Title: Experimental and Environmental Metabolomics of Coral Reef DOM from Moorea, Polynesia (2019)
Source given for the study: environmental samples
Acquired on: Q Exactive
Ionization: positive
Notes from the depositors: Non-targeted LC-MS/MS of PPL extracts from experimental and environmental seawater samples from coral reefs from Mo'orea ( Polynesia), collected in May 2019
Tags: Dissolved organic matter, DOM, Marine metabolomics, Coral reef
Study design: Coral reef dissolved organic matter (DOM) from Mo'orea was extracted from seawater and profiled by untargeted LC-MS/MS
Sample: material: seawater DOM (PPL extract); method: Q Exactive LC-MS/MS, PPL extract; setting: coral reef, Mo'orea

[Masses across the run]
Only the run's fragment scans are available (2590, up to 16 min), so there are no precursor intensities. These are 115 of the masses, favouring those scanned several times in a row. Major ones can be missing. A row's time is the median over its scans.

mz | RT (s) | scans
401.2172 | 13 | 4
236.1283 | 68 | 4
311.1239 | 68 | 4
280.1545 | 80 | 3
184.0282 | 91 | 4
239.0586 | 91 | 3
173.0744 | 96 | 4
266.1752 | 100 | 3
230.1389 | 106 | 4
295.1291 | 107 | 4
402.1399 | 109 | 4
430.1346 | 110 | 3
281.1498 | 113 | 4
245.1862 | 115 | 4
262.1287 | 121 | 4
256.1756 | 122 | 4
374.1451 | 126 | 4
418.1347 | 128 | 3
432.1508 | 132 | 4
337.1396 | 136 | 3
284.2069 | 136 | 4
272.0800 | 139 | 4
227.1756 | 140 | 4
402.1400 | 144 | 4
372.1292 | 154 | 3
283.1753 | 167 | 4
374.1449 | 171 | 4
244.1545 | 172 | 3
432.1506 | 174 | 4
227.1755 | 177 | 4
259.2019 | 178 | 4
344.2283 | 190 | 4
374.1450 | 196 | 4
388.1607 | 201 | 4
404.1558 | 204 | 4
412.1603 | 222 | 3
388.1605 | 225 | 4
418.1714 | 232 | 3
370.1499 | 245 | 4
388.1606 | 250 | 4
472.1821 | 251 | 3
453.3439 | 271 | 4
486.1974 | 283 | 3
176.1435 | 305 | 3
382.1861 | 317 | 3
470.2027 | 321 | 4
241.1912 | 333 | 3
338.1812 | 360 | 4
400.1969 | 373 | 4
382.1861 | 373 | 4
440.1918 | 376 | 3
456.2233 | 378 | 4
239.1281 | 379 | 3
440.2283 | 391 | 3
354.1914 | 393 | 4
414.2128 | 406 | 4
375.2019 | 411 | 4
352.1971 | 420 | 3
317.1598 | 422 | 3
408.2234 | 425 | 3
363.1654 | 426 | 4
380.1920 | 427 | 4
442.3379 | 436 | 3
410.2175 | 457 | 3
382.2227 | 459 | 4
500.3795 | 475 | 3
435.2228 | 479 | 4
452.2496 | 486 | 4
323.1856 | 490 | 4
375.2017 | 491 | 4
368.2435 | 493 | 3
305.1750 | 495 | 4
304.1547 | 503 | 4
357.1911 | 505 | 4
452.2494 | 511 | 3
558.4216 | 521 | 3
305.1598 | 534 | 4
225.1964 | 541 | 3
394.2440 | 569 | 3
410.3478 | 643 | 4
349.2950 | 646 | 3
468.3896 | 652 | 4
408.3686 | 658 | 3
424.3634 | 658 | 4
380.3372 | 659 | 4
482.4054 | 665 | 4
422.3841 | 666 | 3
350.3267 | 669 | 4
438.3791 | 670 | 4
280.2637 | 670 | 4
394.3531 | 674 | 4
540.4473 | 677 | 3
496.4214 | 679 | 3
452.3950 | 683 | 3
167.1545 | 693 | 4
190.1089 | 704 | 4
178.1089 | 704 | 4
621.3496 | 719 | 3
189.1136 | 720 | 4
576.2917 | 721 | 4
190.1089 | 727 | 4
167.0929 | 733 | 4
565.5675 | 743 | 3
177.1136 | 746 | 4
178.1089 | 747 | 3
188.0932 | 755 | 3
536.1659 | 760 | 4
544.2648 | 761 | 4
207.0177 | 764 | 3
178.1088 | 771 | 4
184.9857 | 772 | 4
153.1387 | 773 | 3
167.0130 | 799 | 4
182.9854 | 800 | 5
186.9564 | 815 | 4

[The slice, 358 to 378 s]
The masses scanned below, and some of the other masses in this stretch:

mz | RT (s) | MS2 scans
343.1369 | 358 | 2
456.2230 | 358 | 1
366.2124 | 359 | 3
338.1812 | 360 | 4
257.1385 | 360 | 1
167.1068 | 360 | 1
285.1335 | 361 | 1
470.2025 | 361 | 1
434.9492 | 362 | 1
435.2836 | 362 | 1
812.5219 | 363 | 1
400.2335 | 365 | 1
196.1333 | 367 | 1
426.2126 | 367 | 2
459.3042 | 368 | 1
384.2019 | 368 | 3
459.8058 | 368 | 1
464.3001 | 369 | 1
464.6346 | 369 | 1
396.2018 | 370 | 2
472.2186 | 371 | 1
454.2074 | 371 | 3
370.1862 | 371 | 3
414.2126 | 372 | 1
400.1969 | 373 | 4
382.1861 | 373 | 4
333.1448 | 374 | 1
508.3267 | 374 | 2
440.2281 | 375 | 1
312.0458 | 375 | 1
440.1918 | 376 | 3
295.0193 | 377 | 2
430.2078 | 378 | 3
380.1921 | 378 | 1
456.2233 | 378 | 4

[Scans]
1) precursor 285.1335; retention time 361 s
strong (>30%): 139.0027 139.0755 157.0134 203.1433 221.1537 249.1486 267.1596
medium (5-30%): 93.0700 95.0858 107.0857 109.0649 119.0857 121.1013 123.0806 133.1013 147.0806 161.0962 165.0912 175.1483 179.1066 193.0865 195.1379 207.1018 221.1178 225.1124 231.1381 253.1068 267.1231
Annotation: C14H21O6+; most likely C14H20O6 as [M+H]+. No structure assigned.
Fragment ions:
m/z 267.1231 C14H19O5+ loss of H2O
m/z 253.1068 C13H17O5+ loss of CH4O
m/z 225.1124 C12H17O4+ loss of C2H4O2
m/z 221.1178 C13H17O3+ loss of CH2O2 + H2O
m/z 207.1018 C12H15O3+ loss of C2H6O3
m/z 195.1379 C12H19O2+ loss of C2H2O4
m/z 193.0865 C11H13O3+ loss of C3H8O3
m/z 179.1066 C11H15O2+
m/z 165.0912 C10H13O2+
m/z 161.0962 C11H13O+
m/z 157.0134 C6H5O5+
m/z 147.0806 C10H11O+
m/z 139.0755 C8H11O2+
m/z 133.1013 C10H13+
m/z 123.0806 C8H11O+
m/z 121.1013 C9H13+
m/z 119.0857 C9H11+
m/z 109.0649 C7H9O+
m/z 107.0857 C8H11+
m/z 95.0858 C7H11+
m/z 93.0700 C7H9+

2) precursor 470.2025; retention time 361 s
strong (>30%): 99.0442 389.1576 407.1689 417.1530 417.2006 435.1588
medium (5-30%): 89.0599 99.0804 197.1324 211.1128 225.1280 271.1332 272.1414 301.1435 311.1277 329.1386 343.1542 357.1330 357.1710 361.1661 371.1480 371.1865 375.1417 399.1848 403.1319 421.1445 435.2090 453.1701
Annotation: The ion is C22H32NO10+.
Fragment ions:
m/z 417.2006 C19H31NO9+•
m/z 361.1661 C20H25O6+
m/z 357.1710 C21H25O5+
m/z 357.1330 C20H21O6+
m/z 343.1542 C20H23O5+
m/z 329.1386 C19H21O5+
m/z 311.1277 C19H19O4+
m/z 301.1435 C18H21O4+
m/z 272.1414 C17H20O3+•
m/z 271.1332 C17H19O3+
m/z 225.1280 C16H17O+
m/z 211.1128 C15H15O+
m/z 197.1324 C15H17+
m/z 99.0804 C6H11O+
m/z 99.0442 C5H7O2+
m/z 89.0599 C4H9O2+

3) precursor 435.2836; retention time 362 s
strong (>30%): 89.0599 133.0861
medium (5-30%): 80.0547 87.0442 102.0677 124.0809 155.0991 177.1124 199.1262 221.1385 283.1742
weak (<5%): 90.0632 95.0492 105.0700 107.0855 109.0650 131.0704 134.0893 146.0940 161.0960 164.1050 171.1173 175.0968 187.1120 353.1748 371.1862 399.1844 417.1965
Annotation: By mass alone: 133.0861 C6H13O3+, 89.0599 C4H9O2+, 87.0442 C4H7O2+. Commonly read as 133.0861 (polyethylene glycol unit), 89.0599 (polyethylene glycol unit), though other structures fit.

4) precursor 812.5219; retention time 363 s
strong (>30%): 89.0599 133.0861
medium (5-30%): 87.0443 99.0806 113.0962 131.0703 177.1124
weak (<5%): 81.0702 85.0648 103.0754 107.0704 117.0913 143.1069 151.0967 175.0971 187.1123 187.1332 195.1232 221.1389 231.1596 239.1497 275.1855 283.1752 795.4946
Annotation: C36H78NO18+; most likely C36H74O18 as [M+NH4]+. No structure assigned. Likely class: Organooxygen compounds.
Fragment ions:
m/z 177.1124 C8H17O4+
m/z 143.1069 C8H15O2+
m/z 133.0861 C6H13O3+
m/z 131.0703 C6H11O3+
m/z 113.0962 C7H13O+
m/z 99.0806 C6H11O+
m/z 89.0599 C4H9O2+
m/z 87.0443 C4H7O2+
m/z 81.0702 C6H9+

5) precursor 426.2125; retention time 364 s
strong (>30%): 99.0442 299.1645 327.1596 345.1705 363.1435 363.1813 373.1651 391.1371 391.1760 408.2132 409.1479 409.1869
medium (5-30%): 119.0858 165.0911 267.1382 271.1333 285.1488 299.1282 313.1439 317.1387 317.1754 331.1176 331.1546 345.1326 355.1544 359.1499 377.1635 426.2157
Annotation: C21H32NO8+; most likely C21H28O8 as [M+NH4]+. No structure assigned.
Fragment ions:
m/z 426.2157 precursor
m/z 409.1869 C21H29O8+ loss of NH3
m/z 391.1760 C21H27O7+ loss of H2O + NH3
m/z 373.1651 C21H25O6+ loss of 2 H2O + NH3
m/z 363.1813 C20H27O6+ loss of CH5NO2
m/z 363.1435 C19H23O7+
m/z 359.1499 C20H23O6+
m/z 355.1544 C21H23O5+
m/z 345.1705 C20H25O5+
m/z 345.1326 C19H21O6+
m/z 331.1546 C19H23O5+
m/z 331.1176 C18H19O6+
m/z 327.1596 C20H23O4+
m/z 317.1754 C19H25O4+
m/z 317.1387 C18H21O5+
m/z 313.1439 C19H21O4+
m/z 299.1645 C19H23O3+
m/z 299.1282 C18H19O4+
m/z 285.1488 C18H21O3+
m/z 267.1382 C18H19O2+
m/z 165.0911 C10H13O2+
m/z 119.0858 C9H11+
m/z 99.0442 C5H7O2+

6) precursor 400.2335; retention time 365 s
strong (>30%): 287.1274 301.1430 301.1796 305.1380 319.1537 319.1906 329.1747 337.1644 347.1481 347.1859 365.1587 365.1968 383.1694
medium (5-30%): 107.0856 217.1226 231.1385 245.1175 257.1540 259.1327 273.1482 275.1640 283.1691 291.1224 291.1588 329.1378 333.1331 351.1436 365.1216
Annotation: C20H34NO7+; most likely C20H30O7 as [M+NH4]+. No structure assigned.
Fragment ions:
m/z 365.1968 C20H29O6+ loss of H2O + NH3
m/z 347.1859 C20H27O5+ loss of 2 H2O + NH3
m/z 337.1644 C18H25O6+
m/z 329.1747 C20H25O4+
m/z 319.1906 C19H27O4+
m/z 319.1537 C18H23O5+
m/z 305.1380 C17H21O5+
m/z 301.1796 C19H25O3+
m/z 301.1430 C18H21O4+
m/z 291.1588 C17H23O4+
m/z 287.1274 C17H19O4+
m/z 283.1691 C19H23O2+
m/z 275.1640 C17H23O3+
m/z 273.1482 C17H21O3+
m/z 257.1540 C17H21O2+
m/z 217.1226 C14H17O2+
m/z 107.0856 C8H11+

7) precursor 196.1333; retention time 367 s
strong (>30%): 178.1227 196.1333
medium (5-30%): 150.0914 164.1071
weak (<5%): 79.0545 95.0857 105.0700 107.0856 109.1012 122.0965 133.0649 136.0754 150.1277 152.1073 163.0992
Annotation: The ion is C11H18NO2+.
Fragment ions:
m/z 196.1333 precursor
m/z 178.1227 C11H16NO+ loss of H2O
m/z 164.1071 C10H14NO+ loss of CH4O
m/z 150.0914 C9H12NO+ loss of C2H6O

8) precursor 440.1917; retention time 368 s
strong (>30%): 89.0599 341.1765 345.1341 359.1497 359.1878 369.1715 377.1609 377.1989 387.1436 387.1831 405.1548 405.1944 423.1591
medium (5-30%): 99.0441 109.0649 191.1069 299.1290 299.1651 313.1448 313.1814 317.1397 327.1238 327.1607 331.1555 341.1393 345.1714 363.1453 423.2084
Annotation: C21H30NO9+; most likely C21H26O9 as [M+NH4]+. No structure assigned.
Fragment ions:
m/z 405.1548 C21H25O8+ loss of H2O + NH3
m/z 387.1436 C21H23O7+ loss of 2 H2O + NH3
m/z 377.1609 C20H25O7+ loss of CH5NO2
m/z 363.1453 C19H23O7+ loss of C2H7NO2
m/z 359.1497 C20H23O6+
m/z 345.1341 C19H21O6+
m/z 341.1393 C20H21O5+
m/z 327.1238 C19H19O5+
m/z 317.1397 C18H21O5+
m/z 313.1448 C19H21O4+
m/z 299.1651 C19H23O3+
m/z 299.1290 C18H19O4+
m/z 191.1069 C12H15O2+
m/z 109.0649 C7H9O+
m/z 99.0441 C5H7O2+
m/z 89.0599 C4H9O2+

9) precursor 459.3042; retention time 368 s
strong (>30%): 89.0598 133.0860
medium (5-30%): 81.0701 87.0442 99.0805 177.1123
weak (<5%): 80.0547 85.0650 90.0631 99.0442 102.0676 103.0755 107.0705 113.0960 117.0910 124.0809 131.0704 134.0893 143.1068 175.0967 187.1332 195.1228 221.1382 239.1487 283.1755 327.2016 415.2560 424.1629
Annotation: By mass alone: 133.0860 C6H13O3+, 99.0805 C6H11O+, 89.0598 C4H9O2+, 87.0442 C4H7O2+, 81.0701 C6H9+. Commonly read as 133.0860 (polyethylene glycol unit), 89.0598 (polyethylene glycol unit), though other structures fit.

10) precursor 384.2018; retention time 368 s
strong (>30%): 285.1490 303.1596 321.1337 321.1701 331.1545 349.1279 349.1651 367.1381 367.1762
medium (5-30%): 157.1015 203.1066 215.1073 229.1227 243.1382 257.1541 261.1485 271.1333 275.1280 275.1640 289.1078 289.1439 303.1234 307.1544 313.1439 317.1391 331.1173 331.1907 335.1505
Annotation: C19H30NO7+; most likely C19H26O7 as [M+NH4]+. No structure assigned.
Fragment ions:
m/z 367.1762 C19H27O7+ loss of NH3
m/z 349.1651 C19H25O6+ loss of H2O + NH3
m/z 331.1545 C19H23O5+ loss of 2 H2O + NH3
m/z 321.1701 C18H25O5+ loss of CH5NO2
m/z 321.1337 C17H21O6+
m/z 317.1391 C18H21O5+
m/z 313.1439 C19H21O4+
m/z 307.1544 C17H23O5+ loss of C2H7NO2
m/z 303.1596 C18H23O4+
m/z 303.1234 C17H19O5+
m/z 289.1439 C17H21O4+
m/z 289.1078 C16H17O5+
m/z 285.1490 C18H21O3+
m/z 275.1640 C17H23O3+
m/z 275.1280 C16H19O4+
m/z 271.1333 C17H19O3+
m/z 261.1485 C16H21O3+
m/z 257.1541 C17H21O2+
m/z 243.1382 C16H19O2+
m/z 203.1066 C13H15O2+
m/z 157.1015 C12H13+

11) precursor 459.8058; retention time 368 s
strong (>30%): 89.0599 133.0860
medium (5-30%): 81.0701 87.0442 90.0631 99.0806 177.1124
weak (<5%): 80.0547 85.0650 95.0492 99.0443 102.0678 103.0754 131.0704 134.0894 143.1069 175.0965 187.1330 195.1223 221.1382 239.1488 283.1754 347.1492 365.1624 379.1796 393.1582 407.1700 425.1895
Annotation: By mass alone: 133.0860 C6H13O3+, 99.0806 C6H11O+, 89.0599 C4H9O2+, 87.0442 C4H7O2+, 81.0701 C6H9+. Commonly read as 133.0860 (polyethylene glycol unit), 89.0599 (polyethylene glycol unit), though other structures fit.

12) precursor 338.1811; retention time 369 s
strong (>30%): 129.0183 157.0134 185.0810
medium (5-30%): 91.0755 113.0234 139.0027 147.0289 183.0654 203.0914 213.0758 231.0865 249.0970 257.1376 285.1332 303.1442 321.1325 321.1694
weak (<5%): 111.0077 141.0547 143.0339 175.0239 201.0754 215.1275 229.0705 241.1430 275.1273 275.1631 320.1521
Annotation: C14H28NO8+; most likely C14H24O8 as [M+NH4]+. No structure assigned. Likely class: Carboxylic acids and derivatives.
Fragment ions:
m/z 303.1442 C14H23O7+ loss of H2O + NH3
m/z 285.1332 C14H21O6+ loss of 2 H2O + NH3
m/z 249.0970 C10H17O7+ loss of C4H11NO
m/z 241.1430 C13H21O4+
m/z 203.0914 C9H15O5+
m/z 185.0810 C9H13O4+
m/z 183.0654 C9H11O4+
m/z 175.0239 C6H7O6+
m/z 157.0134 C6H5O5+
m/z 147.0289 C5H7O5+
m/z 129.0183 C5H5O4+
m/z 113.0234 C5H5O3+
m/z 111.0077 C5H3O3+
m/z 91.0755 C4H11O2+

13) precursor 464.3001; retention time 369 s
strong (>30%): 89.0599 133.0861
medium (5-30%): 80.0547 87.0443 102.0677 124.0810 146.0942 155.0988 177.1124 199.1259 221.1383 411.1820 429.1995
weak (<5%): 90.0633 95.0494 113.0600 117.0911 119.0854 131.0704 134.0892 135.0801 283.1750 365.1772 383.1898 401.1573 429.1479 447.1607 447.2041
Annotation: By mass alone: 133.0861 C6H13O3+, 89.0599 C4H9O2+, 87.0443 C4H7O2+. Commonly read as 133.0861 (polyethylene glycol unit), 89.0599 (polyethylene glycol unit), though other structures fit. Tentative formulas, best first: C26H42NO6+ 0.10.

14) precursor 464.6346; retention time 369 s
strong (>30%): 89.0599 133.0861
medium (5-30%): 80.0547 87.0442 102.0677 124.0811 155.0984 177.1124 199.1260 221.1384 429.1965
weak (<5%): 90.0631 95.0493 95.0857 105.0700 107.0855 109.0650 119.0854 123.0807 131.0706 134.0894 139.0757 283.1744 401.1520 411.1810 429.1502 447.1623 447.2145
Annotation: By mass alone: 133.0861 C6H13O3+, 89.0599 C4H9O2+, 87.0442 C4H7O2+. Commonly read as 133.0861 (polyethylene glycol unit), 89.0599 (polyethylene glycol unit), though other structures fit.

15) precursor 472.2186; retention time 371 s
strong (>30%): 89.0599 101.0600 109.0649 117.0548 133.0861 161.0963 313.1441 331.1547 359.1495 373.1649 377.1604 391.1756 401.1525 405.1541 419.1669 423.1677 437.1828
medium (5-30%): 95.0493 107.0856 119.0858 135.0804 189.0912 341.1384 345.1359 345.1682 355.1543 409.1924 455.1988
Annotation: The ion is C22H34NO10+.
Fragment ions:
m/z 405.1541 C21H25O8+
m/z 391.1756 C21H27O7+
m/z 377.1604 C20H25O7+
m/z 373.1649 C21H25O6+
m/z 359.1495 C20H23O6+
m/z 355.1543 C21H23O5+
m/z 341.1384 C20H21O5+
m/z 331.1547 C19H23O5+
m/z 313.1441 C19H21O4+
m/z 189.0912 C12H13O2+
m/z 161.0963 C11H13O+
m/z 135.0804 C9H11O+
m/z 133.0861 C6H13O3+
m/z 119.0858 C9H11+
m/z 117.0548 C5H9O3+
m/z 109.0649 C7H9O+
m/z 107.0856 C8H11+
m/z 101.0600 C5H9O2+
m/z 95.0493 C6H7O+
m/z 89.0599 C4H9O2+

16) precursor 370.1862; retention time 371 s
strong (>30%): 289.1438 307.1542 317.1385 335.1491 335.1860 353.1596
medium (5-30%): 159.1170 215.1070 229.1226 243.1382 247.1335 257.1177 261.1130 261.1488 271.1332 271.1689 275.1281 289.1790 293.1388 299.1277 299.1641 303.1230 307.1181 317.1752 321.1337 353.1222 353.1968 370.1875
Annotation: C18H28NO7+; most likely C18H24O7 as [M+NH4]+. No structure assigned.
Fragment ions:
m/z 370.1875 precursor
m/z 353.1596 C18H25O7+ loss of NH3
m/z 335.1491 C18H23O6+ loss of H2O + NH3
m/z 321.1337 C17H21O6+
m/z 317.1385 C18H21O5+ loss of 2 H2O + NH3
m/z 307.1542 C17H23O5+ loss of CH5NO2
m/z 307.1181 C16H19O6+
m/z 303.1230 C17H19O5+
m/z 299.1277 C18H19O4+
m/z 293.1388 C16H21O5+ loss of C2H7NO2
m/z 289.1438 C17H21O4+
m/z 275.1281 C16H19O4+
m/z 271.1332 C17H19O3+
m/z 261.1488 C16H21O3+
m/z 261.1130 C15H17O4+
m/z 257.1177 C16H17O3+
m/z 247.1335 C15H19O3+
m/z 243.1382 C16H19O2+
m/z 229.1226 C15H17O2+
m/z 159.1170 C12H15+

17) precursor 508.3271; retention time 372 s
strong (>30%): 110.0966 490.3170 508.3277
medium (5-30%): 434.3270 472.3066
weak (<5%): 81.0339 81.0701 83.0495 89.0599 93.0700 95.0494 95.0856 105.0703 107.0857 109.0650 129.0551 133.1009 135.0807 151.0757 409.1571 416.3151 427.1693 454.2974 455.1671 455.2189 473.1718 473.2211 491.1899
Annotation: The ion is C28H46NO7+.
Fragment ions:
m/z 508.3277 precursor
m/z 490.3170 C28H44NO6+ loss of H2O
m/z 472.3066 C28H42NO5+ loss of 2 H2O
m/z 434.3270 C26H44NO4+ loss of C2H2O3
m/z 416.3151 C26H42NO3+ loss of C2H4O4
m/z 135.0807 C9H11O+
m/z 133.1009 C10H13+
m/z 110.0966 C7H12N+
m/z 109.0650 C7H9O+
m/z 107.0857 C8H11+
m/z 105.0703 C8H9+
m/z 95.0494 C6H7O+
m/z 93.0700 C7H9+
m/z 81.0701 C6H9+

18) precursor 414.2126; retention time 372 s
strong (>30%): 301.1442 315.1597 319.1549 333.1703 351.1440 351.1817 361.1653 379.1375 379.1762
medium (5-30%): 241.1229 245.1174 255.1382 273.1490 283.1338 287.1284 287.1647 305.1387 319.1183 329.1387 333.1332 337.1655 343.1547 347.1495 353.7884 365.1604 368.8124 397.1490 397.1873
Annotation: C20H32NO8+; most likely C20H28O8 as [M+NH4]+. No structure assigned.
Fragment ions:
m/z 397.1873 C20H29O8+ loss of NH3
m/z 379.1762 C20H27O7+ loss of H2O + NH3
m/z 365.1604 C19H25O7+
m/z 361.1653 C20H25O6+ loss of 2 H2O + NH3
m/z 351.1817 C19H27O6+ loss of CH5NO2
m/z 351.1440 C18H23O7+
m/z 347.1495 C19H23O6+
m/z 343.1547 C20H23O5+
m/z 337.1655 C18H25O6+ loss of C2H7NO2
m/z 333.1703 C19H25O5+
m/z 333.1332 C18H21O6+
m/z 329.1387 C19H21O5+
m/z 319.1549 C18H23O5+
m/z 319.1183 C17H19O6+
m/z 315.1597 C19H23O4+
m/z 305.1387 C17H21O5+
m/z 301.1442 C18H21O4+
m/z 287.1647 C18H23O3+
m/z 287.1284 C17H19O4+
m/z 283.1338 C18H19O3+
m/z 273.1490 C17H21O3+
m/z 255.1382 C17H19O2+

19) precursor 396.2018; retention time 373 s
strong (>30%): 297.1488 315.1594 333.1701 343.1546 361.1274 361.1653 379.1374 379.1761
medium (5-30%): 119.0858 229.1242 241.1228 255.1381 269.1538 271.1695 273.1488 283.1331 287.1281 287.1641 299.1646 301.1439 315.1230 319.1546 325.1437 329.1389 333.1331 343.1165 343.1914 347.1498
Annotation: C20H30NO7+; most likely C20H26O7 as [M+NH4]+. No structure assigned.
Fragment ions:
m/z 379.1761 C20H27O7+ loss of NH3
m/z 361.1653 C20H25O6+ loss of H2O + NH3
m/z 347.1498 C19H23O6+
m/z 343.1546 C20H23O5+ loss of 2 H2O + NH3
m/z 333.1701 C19H25O5+ loss of CH5NO2
m/z 333.1331 C18H21O6+
m/z 329.1389 C19H21O5+
m/z 325.1437 C20H21O4+
m/z 319.1546 C18H23O5+ loss of C2H7NO2
m/z 315.1594 C19H23O4+
m/z 315.1230 C18H19O5+
m/z 301.1439 C18H21O4+
m/z 299.1646 C19H23O3+
m/z 297.1488 C19H21O3+
m/z 287.1641 C18H23O3+
m/z 287.1281 C17H19O4+
m/z 283.1331 C18H19O3+
m/z 273.1488 C17H21O3+
m/z 271.1695 C18H23O2+
m/z 269.1538 C18H21O2+
m/z 255.1381 C17H19O2+
m/z 119.0858 C9H11+

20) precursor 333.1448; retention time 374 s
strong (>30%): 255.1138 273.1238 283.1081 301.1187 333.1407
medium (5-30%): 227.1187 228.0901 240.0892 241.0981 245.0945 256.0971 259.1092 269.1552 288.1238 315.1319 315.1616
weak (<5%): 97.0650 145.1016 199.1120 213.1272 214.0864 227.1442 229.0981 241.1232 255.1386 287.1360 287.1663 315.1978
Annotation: C17H21N2O5+; most likely C17H20N2O5 as [M+H]+. No structure assigned.
Fragment ions:
m/z 301.1187 C16H17N2O4+ loss of CH4O
m/z 288.1238 C16H18NO4+ loss of CH3NO
m/z 283.1081 C16H15N2O3+
m/z 273.1238 C15H17N2O3+ loss of C2H4O2
m/z 256.0971 C15H14NO3+ loss of C2H7NO2
m/z 255.1138 C15H15N2O2+ loss of C2H6O3
m/z 241.1232 C16H17O2+ loss of CH4N2O3
m/z 241.0981 C14H13N2O2+ loss of C3H8O3
m/z 240.0892 C14H12N2O2+•
m/z 229.0981 C13H13N2O2+
m/z 227.1442 C16H19O+
m/z 227.1187 C14H15N2O+
m/z 213.1272 C15H17O+
m/z 199.1120 C14H15O+
m/z 145.1016 C11H13+

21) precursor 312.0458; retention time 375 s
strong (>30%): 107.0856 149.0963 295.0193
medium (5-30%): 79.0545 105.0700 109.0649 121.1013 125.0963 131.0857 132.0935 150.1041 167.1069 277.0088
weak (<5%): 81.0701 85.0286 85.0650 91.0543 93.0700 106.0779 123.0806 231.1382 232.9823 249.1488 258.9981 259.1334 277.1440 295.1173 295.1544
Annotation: Losses from the precursor: NH3 to 295.0193, H2O + NH3 to 277.0088. Tentative formulas, best first: C13H15NO4PS+ 0.62; C14H15ClNO3S+ 0.20. Under C13H15NO4PS+: assigned ions: 295.0193 C13H12O4PS+, 277.0088 C13H10O3PS+, 149.0963 C10H13O+, 131.0857 C10H11+, 121.1013 C9H13+, 109.0649 C7H9O+, 107.0856 C8H11+, 105.0700 C8H9+, 93.0700 C7H9+, 79.0545 C6H7+.

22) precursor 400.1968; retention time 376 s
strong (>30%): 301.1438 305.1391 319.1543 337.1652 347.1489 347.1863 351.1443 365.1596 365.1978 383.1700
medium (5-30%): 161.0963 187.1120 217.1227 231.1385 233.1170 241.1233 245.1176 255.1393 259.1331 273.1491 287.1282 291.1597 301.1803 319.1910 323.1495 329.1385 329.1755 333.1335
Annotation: C19H30NO8+; most likely C19H26O8 as [M+NH4]+. No structure assigned.
Fragment ions:
m/z 383.1700 C19H27O8+ loss of NH3
m/z 365.1596 C19H25O7+ loss of H2O + NH3
m/z 351.1443 C18H23O7+
m/z 347.1489 C19H23O6+ loss of 2 H2O + NH3
m/z 337.1652 C18H25O6+ loss of CH5NO2
m/z 333.1335 C18H21O6+
m/z 329.1385 C19H21O5+
m/z 323.1495 C17H23O6+ loss of C2H7NO2
m/z 319.1543 C18H23O5+
m/z 305.1391 C17H21O5+
m/z 301.1438 C18H21O4+
m/z 291.1597 C17H23O4+
m/z 287.1282 C17H19O4+
m/z 273.1491 C17H21O3+
m/z 259.1331 C16H19O3+
m/z 241.1233 C16H17O2+
m/z 233.1170 C14H17O3+
m/z 231.1385 C15H19O2+
m/z 217.1227 C14H17O2+
m/z 187.1120 C13H15O+
m/z 161.0963 C11H13O+

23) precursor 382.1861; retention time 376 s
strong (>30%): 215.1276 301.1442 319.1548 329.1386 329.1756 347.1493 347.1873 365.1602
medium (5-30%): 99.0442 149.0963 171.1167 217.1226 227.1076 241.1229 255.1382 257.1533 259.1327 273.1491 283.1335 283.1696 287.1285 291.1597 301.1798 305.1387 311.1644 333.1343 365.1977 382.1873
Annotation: C19H28NO7+; most likely C19H24O7 as [M+NH4]+. No structure assigned.
Fragment ions:
m/z 382.1873 precursor
m/z 365.1602 C19H25O7+ loss of NH3
m/z 347.1493 C19H23O6+ loss of H2O + NH3
m/z 333.1343 C18H21O6+
m/z 329.1386 C19H21O5+ loss of 2 H2O + NH3
m/z 319.1548 C18H23O5+ loss of CH5NO2
m/z 305.1387 C17H21O5+ loss of C2H7NO2
m/z 301.1442 C18H21O4+
m/z 291.1597 C17H23O4+ loss of C2H5NO3
m/z 287.1285 C17H19O4+
m/z 283.1335 C18H19O3+
m/z 273.1491 C17H21O3+
m/z 259.1327 C16H19O3+
m/z 257.1533 C17H21O2+
m/z 255.1382 C17H19O2+
m/z 241.1229 C16H17O2+
m/z 217.1226 C14H17O2+
m/z 215.1276 C11H19O4+
m/z 171.1167 C13H15+
m/z 149.0963 C10H13O+
m/z 99.0442 C5H7O2+

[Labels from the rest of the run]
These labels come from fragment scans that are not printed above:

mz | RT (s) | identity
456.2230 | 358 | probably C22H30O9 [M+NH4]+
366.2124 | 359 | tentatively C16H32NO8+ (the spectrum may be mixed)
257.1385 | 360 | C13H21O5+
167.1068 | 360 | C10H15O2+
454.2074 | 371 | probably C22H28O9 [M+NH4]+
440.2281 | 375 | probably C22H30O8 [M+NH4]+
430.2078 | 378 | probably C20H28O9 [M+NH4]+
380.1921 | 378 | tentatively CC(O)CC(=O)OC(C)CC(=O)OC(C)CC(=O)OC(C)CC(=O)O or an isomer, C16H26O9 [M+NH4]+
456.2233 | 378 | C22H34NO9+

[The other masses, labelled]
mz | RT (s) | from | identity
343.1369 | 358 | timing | probably [M+Na]+ of the molecule that gives 338.1812 (C14H24O8)
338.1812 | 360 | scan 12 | probably C14H24O8 [M+NH4]+
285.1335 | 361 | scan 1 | probably C14H20O6 [M+H]+
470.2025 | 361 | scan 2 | C22H32NO10+
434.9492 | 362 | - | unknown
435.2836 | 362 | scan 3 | unknown
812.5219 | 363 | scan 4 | probably C36H74O18 [M+NH4]+, in a PEG-type series, so probably a contaminant
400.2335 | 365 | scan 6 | probably C20H30O7 [M+NH4]+
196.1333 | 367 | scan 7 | C11H18NO2+
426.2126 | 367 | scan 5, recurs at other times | probably C21H28O8 [M+NH4]+ (perhaps background, or a peak's tail)
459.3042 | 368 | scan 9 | unknown
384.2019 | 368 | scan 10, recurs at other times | probably C19H26O7 [M+NH4]+ (perhaps background, or a peak's tail)
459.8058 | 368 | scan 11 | unknown
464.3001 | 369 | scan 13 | unknown
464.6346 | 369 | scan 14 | unknown
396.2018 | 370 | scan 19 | probably C20H26O7 [M+NH4]+
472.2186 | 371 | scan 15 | C22H34NO10+
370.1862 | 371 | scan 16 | probably C18H24O7 [M+NH4]+
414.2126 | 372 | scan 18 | probably C20H28O8 [M+NH4]+
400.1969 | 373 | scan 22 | probably C19H26O8 [M+NH4]+
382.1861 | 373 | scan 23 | probably C19H24O7 [M+NH4]+
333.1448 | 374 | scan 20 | probably C17H20N2O5 [M+H]+
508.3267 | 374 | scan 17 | C28H46NO7+
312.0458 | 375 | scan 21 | unknown
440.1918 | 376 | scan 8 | probably C21H26O9 [M+NH4]+
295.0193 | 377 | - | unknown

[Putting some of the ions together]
- At 360 s, 2 masses probably come from one molecule, C14H24O8: 338.1812 [M+NH4]+ and 343.1369 [M+Na]+.